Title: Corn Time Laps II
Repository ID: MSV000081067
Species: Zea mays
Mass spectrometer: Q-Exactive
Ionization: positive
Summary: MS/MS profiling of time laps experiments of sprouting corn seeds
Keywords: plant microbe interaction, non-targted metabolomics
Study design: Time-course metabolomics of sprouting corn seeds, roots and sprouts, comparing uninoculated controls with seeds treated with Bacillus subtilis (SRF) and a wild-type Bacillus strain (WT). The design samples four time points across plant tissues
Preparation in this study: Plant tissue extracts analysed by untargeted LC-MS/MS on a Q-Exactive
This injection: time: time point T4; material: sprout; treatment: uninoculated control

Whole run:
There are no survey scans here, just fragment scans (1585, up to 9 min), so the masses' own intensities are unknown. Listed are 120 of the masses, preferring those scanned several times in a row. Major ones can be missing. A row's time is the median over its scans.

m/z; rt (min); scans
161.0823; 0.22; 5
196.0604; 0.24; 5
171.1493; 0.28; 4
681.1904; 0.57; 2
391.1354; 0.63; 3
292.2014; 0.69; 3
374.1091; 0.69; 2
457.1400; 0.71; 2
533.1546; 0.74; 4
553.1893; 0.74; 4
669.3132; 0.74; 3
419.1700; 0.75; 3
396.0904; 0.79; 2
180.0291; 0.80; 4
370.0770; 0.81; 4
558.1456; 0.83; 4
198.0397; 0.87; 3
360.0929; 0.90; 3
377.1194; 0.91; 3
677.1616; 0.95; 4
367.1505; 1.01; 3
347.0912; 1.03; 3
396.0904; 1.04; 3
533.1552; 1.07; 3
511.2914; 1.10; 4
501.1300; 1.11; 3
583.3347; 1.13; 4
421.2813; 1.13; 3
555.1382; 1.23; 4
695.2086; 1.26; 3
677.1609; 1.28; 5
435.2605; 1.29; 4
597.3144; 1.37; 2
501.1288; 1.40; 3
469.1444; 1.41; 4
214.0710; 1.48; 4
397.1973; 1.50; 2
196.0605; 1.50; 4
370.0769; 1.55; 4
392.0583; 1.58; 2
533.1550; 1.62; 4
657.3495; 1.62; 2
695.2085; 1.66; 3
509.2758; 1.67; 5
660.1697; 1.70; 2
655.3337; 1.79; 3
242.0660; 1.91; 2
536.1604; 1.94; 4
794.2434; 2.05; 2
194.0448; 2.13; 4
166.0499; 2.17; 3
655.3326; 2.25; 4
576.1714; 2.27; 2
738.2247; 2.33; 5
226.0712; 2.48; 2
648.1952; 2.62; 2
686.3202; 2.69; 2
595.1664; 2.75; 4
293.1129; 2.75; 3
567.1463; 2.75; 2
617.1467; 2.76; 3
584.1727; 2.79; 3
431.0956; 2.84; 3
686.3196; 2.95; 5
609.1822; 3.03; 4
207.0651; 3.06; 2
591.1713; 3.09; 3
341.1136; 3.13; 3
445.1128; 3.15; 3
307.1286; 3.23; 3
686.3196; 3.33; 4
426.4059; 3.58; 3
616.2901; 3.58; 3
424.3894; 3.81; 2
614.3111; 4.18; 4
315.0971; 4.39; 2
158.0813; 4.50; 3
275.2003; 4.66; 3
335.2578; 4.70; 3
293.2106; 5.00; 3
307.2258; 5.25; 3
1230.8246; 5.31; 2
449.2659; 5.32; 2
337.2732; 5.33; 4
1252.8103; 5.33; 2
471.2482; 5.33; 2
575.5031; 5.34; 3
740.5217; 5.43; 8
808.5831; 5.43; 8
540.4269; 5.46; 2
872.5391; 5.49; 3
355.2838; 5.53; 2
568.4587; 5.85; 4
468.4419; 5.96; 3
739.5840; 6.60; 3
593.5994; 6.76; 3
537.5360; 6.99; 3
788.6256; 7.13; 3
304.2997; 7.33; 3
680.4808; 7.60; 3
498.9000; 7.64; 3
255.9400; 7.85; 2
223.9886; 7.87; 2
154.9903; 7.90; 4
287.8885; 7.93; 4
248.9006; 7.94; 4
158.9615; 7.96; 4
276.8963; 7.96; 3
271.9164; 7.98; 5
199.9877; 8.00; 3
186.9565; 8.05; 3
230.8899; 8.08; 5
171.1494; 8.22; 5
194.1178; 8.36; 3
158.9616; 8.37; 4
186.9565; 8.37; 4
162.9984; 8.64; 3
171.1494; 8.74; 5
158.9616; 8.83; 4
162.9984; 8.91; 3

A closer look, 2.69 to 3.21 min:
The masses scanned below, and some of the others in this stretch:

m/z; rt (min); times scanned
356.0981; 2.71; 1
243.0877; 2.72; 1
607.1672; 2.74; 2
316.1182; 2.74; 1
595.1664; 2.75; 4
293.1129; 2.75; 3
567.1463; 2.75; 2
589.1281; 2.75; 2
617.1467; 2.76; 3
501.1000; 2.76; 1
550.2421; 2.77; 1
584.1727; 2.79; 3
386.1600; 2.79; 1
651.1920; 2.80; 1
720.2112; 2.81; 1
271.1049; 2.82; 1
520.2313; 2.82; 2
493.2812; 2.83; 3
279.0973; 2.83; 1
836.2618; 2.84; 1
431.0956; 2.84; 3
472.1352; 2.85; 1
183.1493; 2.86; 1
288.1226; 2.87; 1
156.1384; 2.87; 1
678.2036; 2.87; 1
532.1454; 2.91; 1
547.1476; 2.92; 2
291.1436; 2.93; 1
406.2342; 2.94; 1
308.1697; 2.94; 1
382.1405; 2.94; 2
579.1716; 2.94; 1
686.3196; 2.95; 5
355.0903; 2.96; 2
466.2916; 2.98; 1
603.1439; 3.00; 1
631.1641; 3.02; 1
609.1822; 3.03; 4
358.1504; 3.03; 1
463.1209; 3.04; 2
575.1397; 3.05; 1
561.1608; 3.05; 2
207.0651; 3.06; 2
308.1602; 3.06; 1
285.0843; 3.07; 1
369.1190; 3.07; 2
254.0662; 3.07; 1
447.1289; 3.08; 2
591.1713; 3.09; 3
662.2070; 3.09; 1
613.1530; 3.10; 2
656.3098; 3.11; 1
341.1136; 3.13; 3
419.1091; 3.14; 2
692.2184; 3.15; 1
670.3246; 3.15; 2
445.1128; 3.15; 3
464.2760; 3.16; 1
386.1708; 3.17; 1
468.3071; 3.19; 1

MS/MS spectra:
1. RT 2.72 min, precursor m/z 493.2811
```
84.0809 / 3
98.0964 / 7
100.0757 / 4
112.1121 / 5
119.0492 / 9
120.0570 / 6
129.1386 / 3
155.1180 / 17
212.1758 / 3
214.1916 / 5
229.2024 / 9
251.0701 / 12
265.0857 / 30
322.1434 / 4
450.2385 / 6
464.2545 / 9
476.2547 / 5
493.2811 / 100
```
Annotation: Tentatively O=C1C2c3cc(ccc3OC2c2ccc(O)cc2)C2CC(O)=NCCCN1CCCCNCCCN2 or a related isomer (C28H36N4O4, [M+H]+). Confidence 0.52.
Structure candidates for C28H36N4O4 [M+H]+, most likely first: O=C1C2c3cc(ccc3OC2c2ccc(O)cc2)C2CC(O)=NCCCN1CCCCNCCCN2 35%; O=C1CC2NCCCNCCCCN(CCCN1)C(=O)C=Cc1ccc(O)c(c1)Oc1ccc2cc1 12%; O=C1CC2NCCCNCCCCN(CCCN1)C(=O)C1c3c(cccc32)OC1c1ccc(O)cc1 11%; O=C1CC2NCCCCNCCCN(CCCN1)C(=O)C1c3cc2ccc3OC1c1ccc(O)cc1 6%; none of these 36%
Peaks: 84.0809 C5H10N+; 98.0964 C6H12N+; 100.0757 C5H10NO+; 112.1121 C7H14N+; 119.0492 C8H7O+; 120.0570 C8H8O+•; 129.1386 C7H17N2+; 155.1180 C8H15N2O+; 212.1758 C11H22N3O+; 214.1916 C11H24N3O+; 229.2024 C11H25N4O+; 251.0701 C16H11O3+; 265.0857 C17H13O3+; 322.1434 C20H20NO3+; 450.2385 C26H32N3O4+ (loss of C2H5N); 464.2545 C27H34N3O4+ (loss of CH3N); 476.2547 C28H34N3O4+ (loss of NH3); 493.2811 C28H37N4O4+ precursor

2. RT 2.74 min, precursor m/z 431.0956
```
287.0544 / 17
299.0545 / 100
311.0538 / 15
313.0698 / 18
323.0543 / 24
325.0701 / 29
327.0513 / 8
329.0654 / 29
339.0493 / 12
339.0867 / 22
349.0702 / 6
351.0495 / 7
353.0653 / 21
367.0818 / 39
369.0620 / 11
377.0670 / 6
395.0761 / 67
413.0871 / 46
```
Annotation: The ion is C21H19O10+. Confidence 0.99. Class: Flavonoids.
Peaks: 287.0544 C15H11O6+; 299.0545 C16H11O6+; 311.0538 C17H11O6+; 313.0698 C17H13O6+; 323.0543 C18H11O6+; 325.0701 C18H13O6+; 327.0513 C17H11O7+; 329.0654 C17H13O7+; 339.0493 C18H11O7+ (loss of C3H8O3); 339.0867 C19H15O6+ (loss of C2H4O4); 349.0702 C20H13O6+; 351.0495 C19H11O7+; 353.0653 C19H13O7+ (loss of C2H6O3); 367.0818 C20H15O7+ (loss of CH2O2 + H2O); 369.0620 C19H13O8+ (loss of C2H6O2); 377.0670 C21H13O7+ (loss of 3 H2O); 395.0761 C21H15O8+ (loss of 2 H2O); 413.0871 C21H17O9+ (loss of H2O)

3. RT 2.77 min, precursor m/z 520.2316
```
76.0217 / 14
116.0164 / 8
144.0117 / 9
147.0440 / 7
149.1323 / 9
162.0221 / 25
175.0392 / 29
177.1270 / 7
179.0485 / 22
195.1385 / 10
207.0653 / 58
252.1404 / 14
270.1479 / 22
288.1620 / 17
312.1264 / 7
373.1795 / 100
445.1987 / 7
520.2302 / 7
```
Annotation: Likely formula C22H37N3O9S ([M+H]+, ion C22H38N3O9S+). Confidence 0.89.
Peaks: 76.0217 C2H6NS+; 116.0164 C4H6NOS+; 144.0117 C5H6NO2S+; 147.0440 C9H7O2+; 149.1323 C11H17+; 162.0221 C5H8NO3S+; 175.0392 C10H7O3+; 177.1270 C12H17O+; 195.1385 C12H19O2+; 207.0653 C11H11O4+; 288.1620 C14H26NO3S+; 312.1264 C15H22NO4S+; 373.1795 C17H29N2O5S+; 445.1987 C20H33N2O7S+ (loss of C2H5NO2); 520.2302 C22H38N3O9S+ precursor

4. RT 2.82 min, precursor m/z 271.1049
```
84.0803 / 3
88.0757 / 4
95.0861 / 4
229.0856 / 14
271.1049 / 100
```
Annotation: The ion is C13H16N2NaO3+. This ion alone may not settle the call.

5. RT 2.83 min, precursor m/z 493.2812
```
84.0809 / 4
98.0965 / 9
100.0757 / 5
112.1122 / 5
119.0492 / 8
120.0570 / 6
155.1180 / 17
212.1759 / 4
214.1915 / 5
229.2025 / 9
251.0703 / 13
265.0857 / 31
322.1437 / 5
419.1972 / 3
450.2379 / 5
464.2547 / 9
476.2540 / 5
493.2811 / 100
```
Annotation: Tentatively O=C1C2c3cc(ccc3OC2c2ccc(O)cc2)C2CC(O)=NCCCN1CCCCNCCCN2 or a related isomer (C28H36N4O4, [M+H]+). Confidence 0.52.
Structure candidates for C28H36N4O4 [M+H]+, most likely first: O=C1C2c3cc(ccc3OC2c2ccc(O)cc2)C2CC(O)=NCCCN1CCCCNCCCN2 35%; O=C1CC2NCCCNCCCCN(CCCN1)C(=O)C=Cc1ccc(O)c(c1)Oc1ccc2cc1 12%; O=C1CC2NCCCNCCCCN(CCCN1)C(=O)C1c3c(cccc32)OC1c1ccc(O)cc1 11%; O=C1CC2NCCCCNCCCN(CCCN1)C(=O)C1c3cc2ccc3OC1c1ccc(O)cc1 6%; none of these 36%
Peaks: 84.0809 C5H10N+; 98.0965 C6H12N+; 100.0757 C5H10NO+; 112.1122 C7H14N+; 119.0492 C8H7O+; 120.0570 C8H8O+•; 155.1180 C8H15N2O+; 212.1759 C11H22N3O+; 214.1915 C11H24N3O+; 229.2025 C11H25N4O+; 251.0703 C16H11O3+; 265.0857 C17H13O3+; 322.1437 C20H20NO3+; 419.1972 C25H27N2O4+ (loss of C3H10N2); 450.2379 C26H32N3O4+ (loss of C2H5N); 464.2547 C27H34N3O4+ (loss of CH3N); 476.2540 C28H34N3O4+ (loss of NH3); 493.2811 C28H37N4O4+ precursor

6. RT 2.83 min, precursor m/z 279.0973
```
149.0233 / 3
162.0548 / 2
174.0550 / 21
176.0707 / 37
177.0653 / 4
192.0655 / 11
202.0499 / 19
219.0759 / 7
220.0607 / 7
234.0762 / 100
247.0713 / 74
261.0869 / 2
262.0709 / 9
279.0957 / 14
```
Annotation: The ion is C13H15N2O5+. Confidence 0.95.
Peaks: 174.0550 C10H8NO2+; 176.0707 C10H10NO2+; 177.0653 C9H9N2O2+; 192.0655 C10H10NO3+ (loss of C3H5NO2); 202.0499 C11H8NO3+ (loss of C2H7NO2); 219.0759 C11H11N2O3+ (loss of C2H4O2); 220.0607 C11H10NO4+ (loss of C2H5NO); 234.0762 C12H12NO4+ (loss of CH3NO); 247.0713 C12H11N2O4+ (loss of CH4O); 262.0709 C13H12NO5+ (loss of NH3); 279.0957 C13H15N2O5+ precursor

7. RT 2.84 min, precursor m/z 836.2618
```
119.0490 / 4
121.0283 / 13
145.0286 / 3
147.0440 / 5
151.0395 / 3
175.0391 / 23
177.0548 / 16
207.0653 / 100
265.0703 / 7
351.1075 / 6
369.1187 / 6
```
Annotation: Likely formula C38H42O20 ([M+NH4]+, ion C38H46NO20+). Confidence 0.94.
Structure candidates for C38H42O20 [M+NH4]+, most likely first: COc1cc(C=CC(=O)OCC2OC(OCC3OC(OC4=Cc5c(O)cc(O)cc5OC4c4ccc(O)c(O)c4)C(O)C(O)C3O)C(O)C(O)C2O)cc(OC)c1O 7%; COc1cc(C=CC(=O)OC2C(COC3OC(CO)C(O)C(O)C3O)OC(OC3=Cc4c(O)cc(O)cc4OC3c3ccc(O)c(O)c3)C(O)C2O)cc(OC)c1O 5%; none of these 88%
Peaks: 121.0283 C7H5O2+; 147.0440 C9H7O2+; 175.0391 C10H7O3+; 177.0548 C10H9O3+; 207.0653 C11H11O4+; 265.0703 C13H13O6+; 351.1075 C17H19O8+; 369.1187 C17H21O9+

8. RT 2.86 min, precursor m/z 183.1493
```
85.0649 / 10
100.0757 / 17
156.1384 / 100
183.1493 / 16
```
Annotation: Likely formula C10H18N2O ([M+H]+, ion C10H19N2O+). Confidence 0.99.
Peaks: 85.0649 C5H9O+ (loss of C5H10N2); 100.0757 C5H10NO+ (loss of C5H9N); 156.1384 C9H18NO+ (loss of HCN); 183.1493 C10H19N2O+ precursor

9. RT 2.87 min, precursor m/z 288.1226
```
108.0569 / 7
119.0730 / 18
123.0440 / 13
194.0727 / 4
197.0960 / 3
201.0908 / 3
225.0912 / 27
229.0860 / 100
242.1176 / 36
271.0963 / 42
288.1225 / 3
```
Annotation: The ion is C16H18NO4+. Confidence 1.00.
Peaks: 119.0730 C8H9N+•; 123.0440 C7H7O2+; 225.0912 C15H13O2+ (loss of CH5NO2); 229.0860 C14H13O3+ (loss of C2H5NO); 242.1176 C15H16NO2+ (loss of CH2O2); 271.0963 C16H15O4+ (loss of NH3); 288.1225 C16H18NO4+ precursor

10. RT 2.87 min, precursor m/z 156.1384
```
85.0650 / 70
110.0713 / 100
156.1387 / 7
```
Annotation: The ion is C9H18NO+.

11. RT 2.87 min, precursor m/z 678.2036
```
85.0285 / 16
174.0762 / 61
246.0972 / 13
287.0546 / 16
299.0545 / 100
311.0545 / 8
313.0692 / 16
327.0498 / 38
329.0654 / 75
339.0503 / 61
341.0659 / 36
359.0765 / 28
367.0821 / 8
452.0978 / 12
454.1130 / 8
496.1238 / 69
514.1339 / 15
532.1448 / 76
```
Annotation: Likely formula C31H35NO16 ([M+H]+, ion C31H36NO16+). Confidence 0.91.
Peaks: 85.0285 C4H5O2+; 174.0762 C7H12NO4+; 246.0972 C10H16NO6+; 287.0546 C15H11O6+; 299.0545 C16H11O6+; 311.0545 C17H11O6+; 327.0498 C17H11O7+; 329.0654 C17H13O7+; 339.0503 C18H11O7+; 341.0659 C18H13O7+; 359.0765 C18H15O8+; 367.0821 C20H15O7+; 452.0978 C23H18NO9+; 454.1130 C23H20NO9+; 496.1238 C25H22NO10+; 514.1339 C25H24NO11+; 532.1448 C25H26NO12+

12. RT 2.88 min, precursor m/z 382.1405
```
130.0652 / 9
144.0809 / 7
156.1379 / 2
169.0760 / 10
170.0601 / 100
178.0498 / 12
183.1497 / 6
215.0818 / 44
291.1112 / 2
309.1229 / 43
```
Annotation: Likely formula C20H19N3O5 ([M+H]+, ion C20H20N3O5+). Confidence 0.76.
Peaks: 130.0652 C9H8N+; 144.0809 C10H10N+; 169.0760 C11H9N2+; 170.0601 C11H8NO+; 178.0498 C9H8NO3+; 215.0818 C12H11N2O2+; 309.1229 C18H17N2O3+ (loss of C2H3NO2)

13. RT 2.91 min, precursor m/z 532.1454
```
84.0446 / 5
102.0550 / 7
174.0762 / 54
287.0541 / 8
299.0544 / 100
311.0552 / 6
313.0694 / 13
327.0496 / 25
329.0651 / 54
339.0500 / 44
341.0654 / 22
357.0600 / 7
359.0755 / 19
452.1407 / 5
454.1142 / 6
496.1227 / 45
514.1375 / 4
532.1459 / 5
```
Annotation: Ion formula probably C25H26NO12+. Confidence 0.77.
Peaks: 84.0446 C4H6NO+; 102.0550 C4H8NO2+; 174.0762 C7H12NO4+; 287.0541 C15H11O6+; 299.0544 C16H11O6+; 311.0552 C17H11O6+; 313.0694 C17H13O6+; 327.0496 C17H11O7+; 329.0651 C17H13O7+; 339.0500 C18H11O7+; 341.0654 C18H13O7+; 357.0600 C18H13O8+; 359.0755 C18H15O8+; 454.1142 C23H20NO9+ (loss of C2H6O3); 496.1227 C25H22NO10+ (loss of 2 H2O); 532.1459 C25H26NO12+ precursor

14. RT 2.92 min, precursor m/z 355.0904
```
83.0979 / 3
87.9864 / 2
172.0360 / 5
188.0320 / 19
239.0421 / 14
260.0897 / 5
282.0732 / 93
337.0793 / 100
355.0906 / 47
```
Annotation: Ion formula probably C16H16N2NaO6+. Confidence 0.58.
Peaks: 188.0320 C8H7NNaO3+; 239.0421 C11H8N2NaO3+; 282.0732 C14H13NNaO4+ (loss of C2H3NO2); 337.0793 C16H14N2NaO5+ (loss of H2O); 355.0906 C16H16N2NaO6+ precursor

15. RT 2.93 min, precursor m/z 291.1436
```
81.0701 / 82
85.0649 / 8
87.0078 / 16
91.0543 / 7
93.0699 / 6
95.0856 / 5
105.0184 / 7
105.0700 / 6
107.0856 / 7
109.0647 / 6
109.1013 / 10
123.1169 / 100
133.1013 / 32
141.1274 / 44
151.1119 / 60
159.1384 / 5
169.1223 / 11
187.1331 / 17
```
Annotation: Likely formula C13H22O7 ([M+H]+, ion C13H23O7+). Confidence 0.99.
Peaks: 81.0701 C6H9+; 85.0649 C5H9O+; 87.0078 C3H3O3+; 91.0543 C7H7+; 93.0699 C7H9+; 95.0856 C7H11+; 105.0184 C3H5O4+; 105.0700 C8H9+; 107.0856 C8H11+; 109.0647 C7H9O+; 109.1013 C8H13+; 123.1169 C9H15+; 133.1013 C10H13+; 141.1274 C9H17O+; 151.1119 C10H15O+; 159.1384 C9H19O2+; 169.1223 C10H17O2+; 187.1331 C10H19O3+

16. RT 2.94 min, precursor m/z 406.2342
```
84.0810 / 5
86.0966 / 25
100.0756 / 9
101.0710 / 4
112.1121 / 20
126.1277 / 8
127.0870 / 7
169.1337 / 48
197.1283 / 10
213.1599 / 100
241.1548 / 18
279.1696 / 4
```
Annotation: Likely formula C21H31N3O5 ([M+H]+, ion C21H32N3O5+). Confidence 0.95.
Peaks: 84.0810 C5H10N+; 86.0966 C5H12N+; 100.0756 C5H10NO+; 112.1121 C7H14N+; 126.1277 C8H16N+; 127.0870 C6H11N2O+; 169.1337 C9H17N2O+; 197.1283 C10H17N2O2+; 213.1599 C11H21N2O2+; 241.1548 C12H21N2O3+; 279.1696 C15H23N2O3+

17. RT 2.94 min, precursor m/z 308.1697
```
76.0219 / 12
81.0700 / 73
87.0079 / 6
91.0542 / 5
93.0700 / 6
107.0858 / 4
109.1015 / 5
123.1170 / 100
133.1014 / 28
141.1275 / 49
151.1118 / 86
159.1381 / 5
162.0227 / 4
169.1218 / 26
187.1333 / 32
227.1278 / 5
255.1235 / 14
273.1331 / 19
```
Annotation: Comes out with scan 15, and together they fit one molecule, C13H22O7, as [M+H]+ there and [M+NH4]+ here. The ion is then C13H26NO7+.
Structure candidates for C13H22O7 [M+NH4]+, most likely first: O=C(O)CC(=O)OCCCCCCCCC(O)C(=O)O (in silico) 12%; none of these 88%
Peaks: 81.0700 C6H9+; 87.0079 C3H3O3+; 91.0542 C7H7+; 93.0700 C7H9+; 109.1015 C8H13+; 123.1170 C9H15+; 133.1014 C10H13+; 141.1275 C9H17O+; 151.1118 C10H15O+; 159.1381 C9H19O2+; 169.1218 C10H17O2+; 187.1333 C10H19O3+; 227.1278 C12H19O4+; 255.1235 C13H19O5+ (loss of 2 H2O + NH3); 273.1331 C13H21O6+ (loss of H2O + NH3)

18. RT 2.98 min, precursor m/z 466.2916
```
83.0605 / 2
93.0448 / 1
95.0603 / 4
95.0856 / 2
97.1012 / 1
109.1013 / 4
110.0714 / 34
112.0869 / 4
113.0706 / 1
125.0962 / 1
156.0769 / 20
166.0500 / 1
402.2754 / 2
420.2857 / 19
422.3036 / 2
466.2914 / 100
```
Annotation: Ion formula probably C24H40N3O6+. Confidence 0.64.
Peaks: 83.0605 C4H7N2+; 95.0603 C5H7N2+; 95.0856 C7H11+; 109.1013 C8H13+; 110.0714 C5H8N3+; 112.0869 C5H10N3+; 156.0769 C6H10N3O2+; 402.2754 C23H36N3O3+ (loss of CH2O2 + H2O); 420.2857 C23H38N3O4+ (loss of CH2O2); 422.3036 C23H40N3O4+ (loss of CO2); 466.2914 C24H40N3O6+ precursor

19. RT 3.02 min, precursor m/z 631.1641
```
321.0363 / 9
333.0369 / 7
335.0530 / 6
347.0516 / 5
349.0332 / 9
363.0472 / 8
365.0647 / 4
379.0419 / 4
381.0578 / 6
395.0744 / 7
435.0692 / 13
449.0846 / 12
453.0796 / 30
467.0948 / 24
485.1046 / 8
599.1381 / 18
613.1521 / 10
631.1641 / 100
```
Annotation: Likely formula C28H32O15 ([M+Na]+, ion C28H32NaO15+). Confidence 0.94.
Peaks: 321.0363 C16H10NaO6+; 333.0369 C17H10NaO6+; 335.0530 C17H12NaO6+; 347.0516 C18H12NaO6+; 349.0332 C17H10NaO7+; 363.0472 C18H12NaO7+; 379.0419 C18H12NaO8+; 381.0578 C18H14NaO8+; 395.0744 C19H16NaO8+; 435.0692 C21H16NaO9+; 449.0846 C22H18NaO9+; 453.0796 C21H18NaO10+; 467.0948 C22H20NaO10+; 485.1046 C22H22NaO11+; 599.1381 C27H28NaO14+ (loss of CH4O); 613.1521 C28H30NaO14+ (loss of H2O); 631.1641 C28H32NaO15+ precursor

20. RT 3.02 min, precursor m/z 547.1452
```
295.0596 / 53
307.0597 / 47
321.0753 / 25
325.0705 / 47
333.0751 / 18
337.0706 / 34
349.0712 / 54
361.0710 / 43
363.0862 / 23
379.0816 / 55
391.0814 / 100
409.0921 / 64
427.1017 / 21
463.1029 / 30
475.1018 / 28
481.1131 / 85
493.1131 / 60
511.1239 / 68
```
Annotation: The ion is C26H27O13+. Confidence 1.00.
Peaks: 295.0596 C17H11O5+; 307.0597 C18H11O5+; 321.0753 C19H13O5+; 325.0705 C18H13O6+; 333.0751 C20H13O5+; 337.0706 C19H13O6+; 349.0712 C20H13O6+; 363.0862 C21H15O6+; 379.0816 C21H15O7+; 409.0921 C22H17O8+; 427.1017 C22H19O9+; 463.1029 C25H19O9+; 475.1018 C26H19O9+; 481.1131 C25H21O10+; 493.1131 C26H21O10+ (loss of 3 H2O); 511.1239 C26H23O11+ (loss of 2 H2O)

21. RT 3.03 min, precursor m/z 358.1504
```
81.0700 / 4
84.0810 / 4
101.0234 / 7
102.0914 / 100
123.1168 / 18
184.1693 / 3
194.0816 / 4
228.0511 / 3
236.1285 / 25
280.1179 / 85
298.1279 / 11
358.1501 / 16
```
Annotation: Tentative formulas, best first: C16H24NO8+ 0.63. Under C16H24NO8+: fragment formulas: 298.1279 C14H20NO6+, 280.1179 C14H18NO5+, 236.1285 C13H18NO3+, 123.1168 C9H15+, 101.0234 C4H5O3+.

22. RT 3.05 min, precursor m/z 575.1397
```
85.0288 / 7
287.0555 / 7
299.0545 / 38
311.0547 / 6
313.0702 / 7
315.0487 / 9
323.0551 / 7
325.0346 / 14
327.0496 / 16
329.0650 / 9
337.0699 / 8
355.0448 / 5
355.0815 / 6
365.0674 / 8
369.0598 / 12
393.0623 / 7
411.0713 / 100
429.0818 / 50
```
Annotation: Likely formula C27H26O14 ([M+H]+, ion C27H27O14+). Confidence 0.98.
Peaks: 85.0288 C4H5O2+; 287.0555 C15H11O6+; 299.0545 C16H11O6+; 311.0547 C17H11O6+; 313.0702 C17H13O6+; 315.0487 C16H11O7+; 323.0551 C18H11O6+; 325.0346 C17H9O7+; 327.0496 C17H11O7+; 329.0650 C17H13O7+; 337.0699 C19H13O6+; 355.0448 C18H11O8+; 355.0815 C19H15O7+; 365.0674 C20H13O7+; 369.0598 C19H13O8+; 393.0623 C21H13O8+; 411.0713 C21H15O9+; 429.0818 C21H17O10+

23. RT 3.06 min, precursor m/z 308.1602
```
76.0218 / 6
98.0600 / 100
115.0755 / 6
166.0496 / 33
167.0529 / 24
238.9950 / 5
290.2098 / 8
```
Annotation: Tentative formulas, best first: C15H22N3O4+ 0.52. If right, neutral C15H21N3O4, [M+H]+. Under C15H22N3O4+: assigned product ions: 166.0496 C8H8NO3+, 115.0755 C6H11O2+, 98.0600 C5H8NO+.

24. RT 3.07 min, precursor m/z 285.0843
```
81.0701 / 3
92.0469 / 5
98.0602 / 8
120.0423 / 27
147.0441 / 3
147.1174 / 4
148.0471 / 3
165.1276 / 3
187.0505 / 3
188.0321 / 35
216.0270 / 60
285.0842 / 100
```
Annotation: Fragments with one fitting formula: 98.0602 C5H8NO+. Tentative formulas, best first: C13H14N2NaO4+ 0.12.

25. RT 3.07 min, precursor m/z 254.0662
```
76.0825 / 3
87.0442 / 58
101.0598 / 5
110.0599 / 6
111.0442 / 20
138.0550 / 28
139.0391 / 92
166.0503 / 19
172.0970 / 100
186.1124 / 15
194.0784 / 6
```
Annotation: Ion formula probably C11H12NO6+. Confidence 0.58.
Peaks: 87.0442 C4H7O2+; 101.0598 C5H9O2+; 110.0599 C6H8NO+; 111.0442 C6H7O2+; 138.0550 C7H8NO2+; 139.0391 C7H7O3+; 166.0503 C8H8NO3+ (loss of C3H4O3)

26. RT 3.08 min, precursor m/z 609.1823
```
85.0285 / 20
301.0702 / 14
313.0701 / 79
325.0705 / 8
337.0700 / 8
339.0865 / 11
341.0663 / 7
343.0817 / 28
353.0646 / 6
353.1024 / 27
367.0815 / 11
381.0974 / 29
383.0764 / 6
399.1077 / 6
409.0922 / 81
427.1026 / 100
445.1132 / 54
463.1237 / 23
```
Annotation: Appears at about the same time as scan 19, and the two masses fit one molecule, C28H32O15, as [M+Na]+ there and [M+H]+ here. Tentatively COc1cc2oc(-c3ccc(O)c(O)c3)cc(=O)c2c(O)c1C1OC(CO)C(O)C(O)C1OC1OC(C)C(O)C(O)C1O or a related isomer (C28H32O15, [M+H]+). Confidence 0.51.
Peaks: 85.0285 C4H5O2+; 301.0702 C16H13O6+; 313.0701 C17H13O6+; 325.0705 C18H13O6+; 337.0700 C19H13O6+; 339.0865 C19H15O6+; 341.0663 C18H13O7+; 343.0817 C18H15O7+; 353.0646 C19H13O7+; 353.1024 C20H17O6+; 367.0815 C20H15O7+; 381.0974 C21H17O7+; 383.0764 C20H15O8+; 399.1077 C21H19O8+; 427.1026 C22H19O9+; 445.1132 C22H21O10+; 463.1237 C22H23O11+

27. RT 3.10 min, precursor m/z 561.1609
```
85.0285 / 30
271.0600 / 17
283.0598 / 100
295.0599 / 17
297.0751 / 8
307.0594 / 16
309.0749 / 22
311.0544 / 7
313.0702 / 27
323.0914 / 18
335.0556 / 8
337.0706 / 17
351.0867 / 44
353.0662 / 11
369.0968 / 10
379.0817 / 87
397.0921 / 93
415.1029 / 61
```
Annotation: [M+H]+ of C27H28O13: cassiaoccidentalin A, CC1OC(c2c(O)cc3oc(-c4ccc(O)cc4)cc(=O)c3c2O)C(OC2OC(C)C(O)C(O)C2O)C(=O)C1O, or an isomer much like it. Confidence 0.91. Class: Flavonoids.
Structure candidates for C27H28O13 [M+H]+, most likely first: cassiaoccidentalin A, CC1OC(c2c(O)cc3oc(-c4ccc(O)cc4)cc(=O)c3c2O)C(OC2OC(C)C(O)C(O)C2O)C(=O)C1O 17%; CC1OC(c2c(O)cc(O)c3c(=O)cc(-c4ccc(O)cc4)oc23)C(OC2OC(C)C(O)C(O)C2O)C(=O)C1O 4%; none of these 79%
Peaks: 85.0285 C4H5O2+; 271.0600 C15H11O5+; 283.0598 C16H11O5+; 295.0599 C17H11O5+; 297.0751 C17H13O5+; 307.0594 C18H11O5+; 309.0749 C18H13O5+; 311.0544 C17H11O6+; 313.0702 C17H13O6+; 323.0914 C19H15O5+; 335.0556 C19H11O6+; 337.0706 C19H13O6+; 351.0867 C20H15O6+; 353.0662 C19H13O7+; 369.0968 C20H17O7+; 379.0817 C21H15O7+; 397.0921 C21H17O8+; 415.1029 C21H19O9+

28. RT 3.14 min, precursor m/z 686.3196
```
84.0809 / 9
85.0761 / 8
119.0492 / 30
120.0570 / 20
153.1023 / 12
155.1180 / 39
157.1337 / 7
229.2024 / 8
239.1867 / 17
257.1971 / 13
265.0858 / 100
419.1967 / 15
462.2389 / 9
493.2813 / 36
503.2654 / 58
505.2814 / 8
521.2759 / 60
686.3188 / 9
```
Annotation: Fragments with one fitting formula: 157.1337 C8H17N2O+, 155.1180 C8H15N2O+, 153.1023 C8H13N2O+, 85.0761 C4H9N2+, 84.0809 C5H10N+. Tentative formulas, best first: C38H48N5O3S2+ 0.18.

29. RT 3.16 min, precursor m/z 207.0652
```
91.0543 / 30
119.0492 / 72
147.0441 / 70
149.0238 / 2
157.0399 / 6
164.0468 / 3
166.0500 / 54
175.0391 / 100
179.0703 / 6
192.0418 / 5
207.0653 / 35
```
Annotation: The ion is C11H11O4+. Confidence 1.00. Class: Cinnamic acids and derivatives.
Peaks: 91.0543 C7H7+; 119.0492 C8H7O+ (loss of C3H4O3); 147.0441 C9H7O2+ (loss of C2H4O2); 175.0391 C10H7O3+ (loss of CH4O); 179.0703 C10H11O3+ (loss of CO); 207.0653 C11H11O4+ precursor

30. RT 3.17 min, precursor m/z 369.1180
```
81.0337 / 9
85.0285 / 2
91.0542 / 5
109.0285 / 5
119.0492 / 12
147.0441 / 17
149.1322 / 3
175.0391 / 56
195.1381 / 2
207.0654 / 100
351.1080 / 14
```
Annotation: The ion is C17H21O9+. Confidence 1.00.
Peaks: 81.0337 C5H5O+; 91.0542 C7H7+; 109.0285 C6H5O2+; 119.0492 C8H7O+; 147.0441 C9H7O2+; 175.0391 C10H7O3+; 207.0654 C11H11O4+; 351.1080 C17H19O8+ (loss of H2O)

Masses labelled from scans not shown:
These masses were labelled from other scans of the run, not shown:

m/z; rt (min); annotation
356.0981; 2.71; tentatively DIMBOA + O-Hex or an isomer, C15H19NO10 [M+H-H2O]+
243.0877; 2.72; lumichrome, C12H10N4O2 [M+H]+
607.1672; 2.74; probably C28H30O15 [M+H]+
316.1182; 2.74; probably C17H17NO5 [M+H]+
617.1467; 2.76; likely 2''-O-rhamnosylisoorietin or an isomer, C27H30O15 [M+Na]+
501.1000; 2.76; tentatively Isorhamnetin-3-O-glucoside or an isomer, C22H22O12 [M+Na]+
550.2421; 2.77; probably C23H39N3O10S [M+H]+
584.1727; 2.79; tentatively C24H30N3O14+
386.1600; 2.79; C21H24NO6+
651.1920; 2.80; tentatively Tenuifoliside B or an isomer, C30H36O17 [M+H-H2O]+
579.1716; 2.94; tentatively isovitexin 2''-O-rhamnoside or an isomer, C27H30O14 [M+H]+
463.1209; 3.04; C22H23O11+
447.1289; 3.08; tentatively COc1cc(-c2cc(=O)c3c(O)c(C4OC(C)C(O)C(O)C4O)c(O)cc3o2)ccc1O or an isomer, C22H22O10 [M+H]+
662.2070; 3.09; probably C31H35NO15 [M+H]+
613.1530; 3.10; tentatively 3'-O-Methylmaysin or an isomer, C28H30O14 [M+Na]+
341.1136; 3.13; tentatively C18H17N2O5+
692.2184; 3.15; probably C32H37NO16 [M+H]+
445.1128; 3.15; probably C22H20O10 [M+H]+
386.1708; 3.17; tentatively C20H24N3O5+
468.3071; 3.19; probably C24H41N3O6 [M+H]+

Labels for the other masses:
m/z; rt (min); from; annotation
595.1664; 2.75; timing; probably [M+H]+ of the molecule that gives 617.1467 (likely 2''-O-rhamnosylisoorietin or an isomer)
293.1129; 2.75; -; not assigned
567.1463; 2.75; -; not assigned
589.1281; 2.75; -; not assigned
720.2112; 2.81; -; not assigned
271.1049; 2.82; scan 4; probably C13H16N2NaO3+
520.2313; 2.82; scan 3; probably C22H37N3O9S [M+H]+
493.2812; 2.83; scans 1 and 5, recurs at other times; tentatively O=C1C2c3cc(ccc3OC2c2ccc(O)cc2)C2CC(O)=NCCCN1CCCCNCCCN2 or an isomer, C28H36N4O4 [M+H]+ (perhaps background, or a peak's tail)
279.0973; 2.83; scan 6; C13H15N2O5+
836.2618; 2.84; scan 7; probably C38H42O20 [M+NH4]+
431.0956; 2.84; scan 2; C21H19O10+
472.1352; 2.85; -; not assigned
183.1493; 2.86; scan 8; probably C10H18N2O [M+H]+
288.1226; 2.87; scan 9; C16H18NO4+
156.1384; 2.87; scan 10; probably C9H18NO+
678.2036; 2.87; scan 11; probably C31H35NO16 [M+H]+
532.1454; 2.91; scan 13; tentatively C25H26NO12+
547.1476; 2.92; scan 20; C26H27O13+
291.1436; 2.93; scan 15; probably C13H22O7 [M+H]+
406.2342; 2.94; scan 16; probably C21H31N3O5 [M+H]+
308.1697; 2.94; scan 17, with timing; probably [M+NH4]+ of the molecule that gives 291.1436 (C13H22O7)
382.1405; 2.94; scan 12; probably C20H19N3O5 [M+H]+
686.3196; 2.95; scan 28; not assigned
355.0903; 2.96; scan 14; tentatively C16H16N2NaO6+
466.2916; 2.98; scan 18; tentatively C24H40N3O6+
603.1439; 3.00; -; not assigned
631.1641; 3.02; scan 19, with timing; probably [M+Na]+ of the molecule that gives 609.1822 (C28H32O15)
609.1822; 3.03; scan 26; tentatively COc1cc2oc(-c3ccc(O)c(O)c3)cc(=O)c2c(O)c1C1OC(CO)C(O)C(O)C1OC1OC(C)C(O)C(O)C1O or an isomer, C28H32O15 [M+H]+
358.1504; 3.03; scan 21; not assigned
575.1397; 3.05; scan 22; probably C27H26O14 [M+H]+
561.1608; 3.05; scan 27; cassiaoccidentalin A or an isomer, C27H28O13 [M+H]+
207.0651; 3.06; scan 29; C11H11O4+
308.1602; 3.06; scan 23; not assigned
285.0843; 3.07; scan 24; not assigned
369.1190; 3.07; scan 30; C17H21O9+
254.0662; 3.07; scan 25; tentatively C11H12NO6+
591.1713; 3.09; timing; probably [M+H]+ of the molecule that gives 613.1530 (tentatively 3'-O-Methylmaysin or an isomer)
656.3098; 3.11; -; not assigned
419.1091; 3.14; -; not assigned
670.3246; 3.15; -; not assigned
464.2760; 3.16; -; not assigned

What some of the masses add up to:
- At 2.76 min, 2 masses probably come from one molecule, likely 2''-O-rhamnosylisoorietin or an isomer (C27H30O15): 617.1467 [M+Na]+ and 595.1664 [M+H]+.
- At 2.93 min, 2 masses probably come from one molecule, C13H22O7: 291.1436 [M+H]+ and 308.1697 [M+NH4]+.
- At 3.03 min, 2 masses probably come from one molecule, tentatively COc1cc2oc(-c3ccc(O)c(O)c3)cc(=O)c2c(O)c1C1OC(CO)C(O)C(O)C1OC1OC(C)C(O)C(O)C1O or an isomer (C28H32O15): 609.1822 [M+H]+ and 631.1641 [M+Na]+.
- At 3.10 min, 2 masses probably come from one molecule, tentatively 3'-O-Methylmaysin or an isomer (C28H30O14): 613.1530 [M+Na]+ and 591.1713 [M+H]+.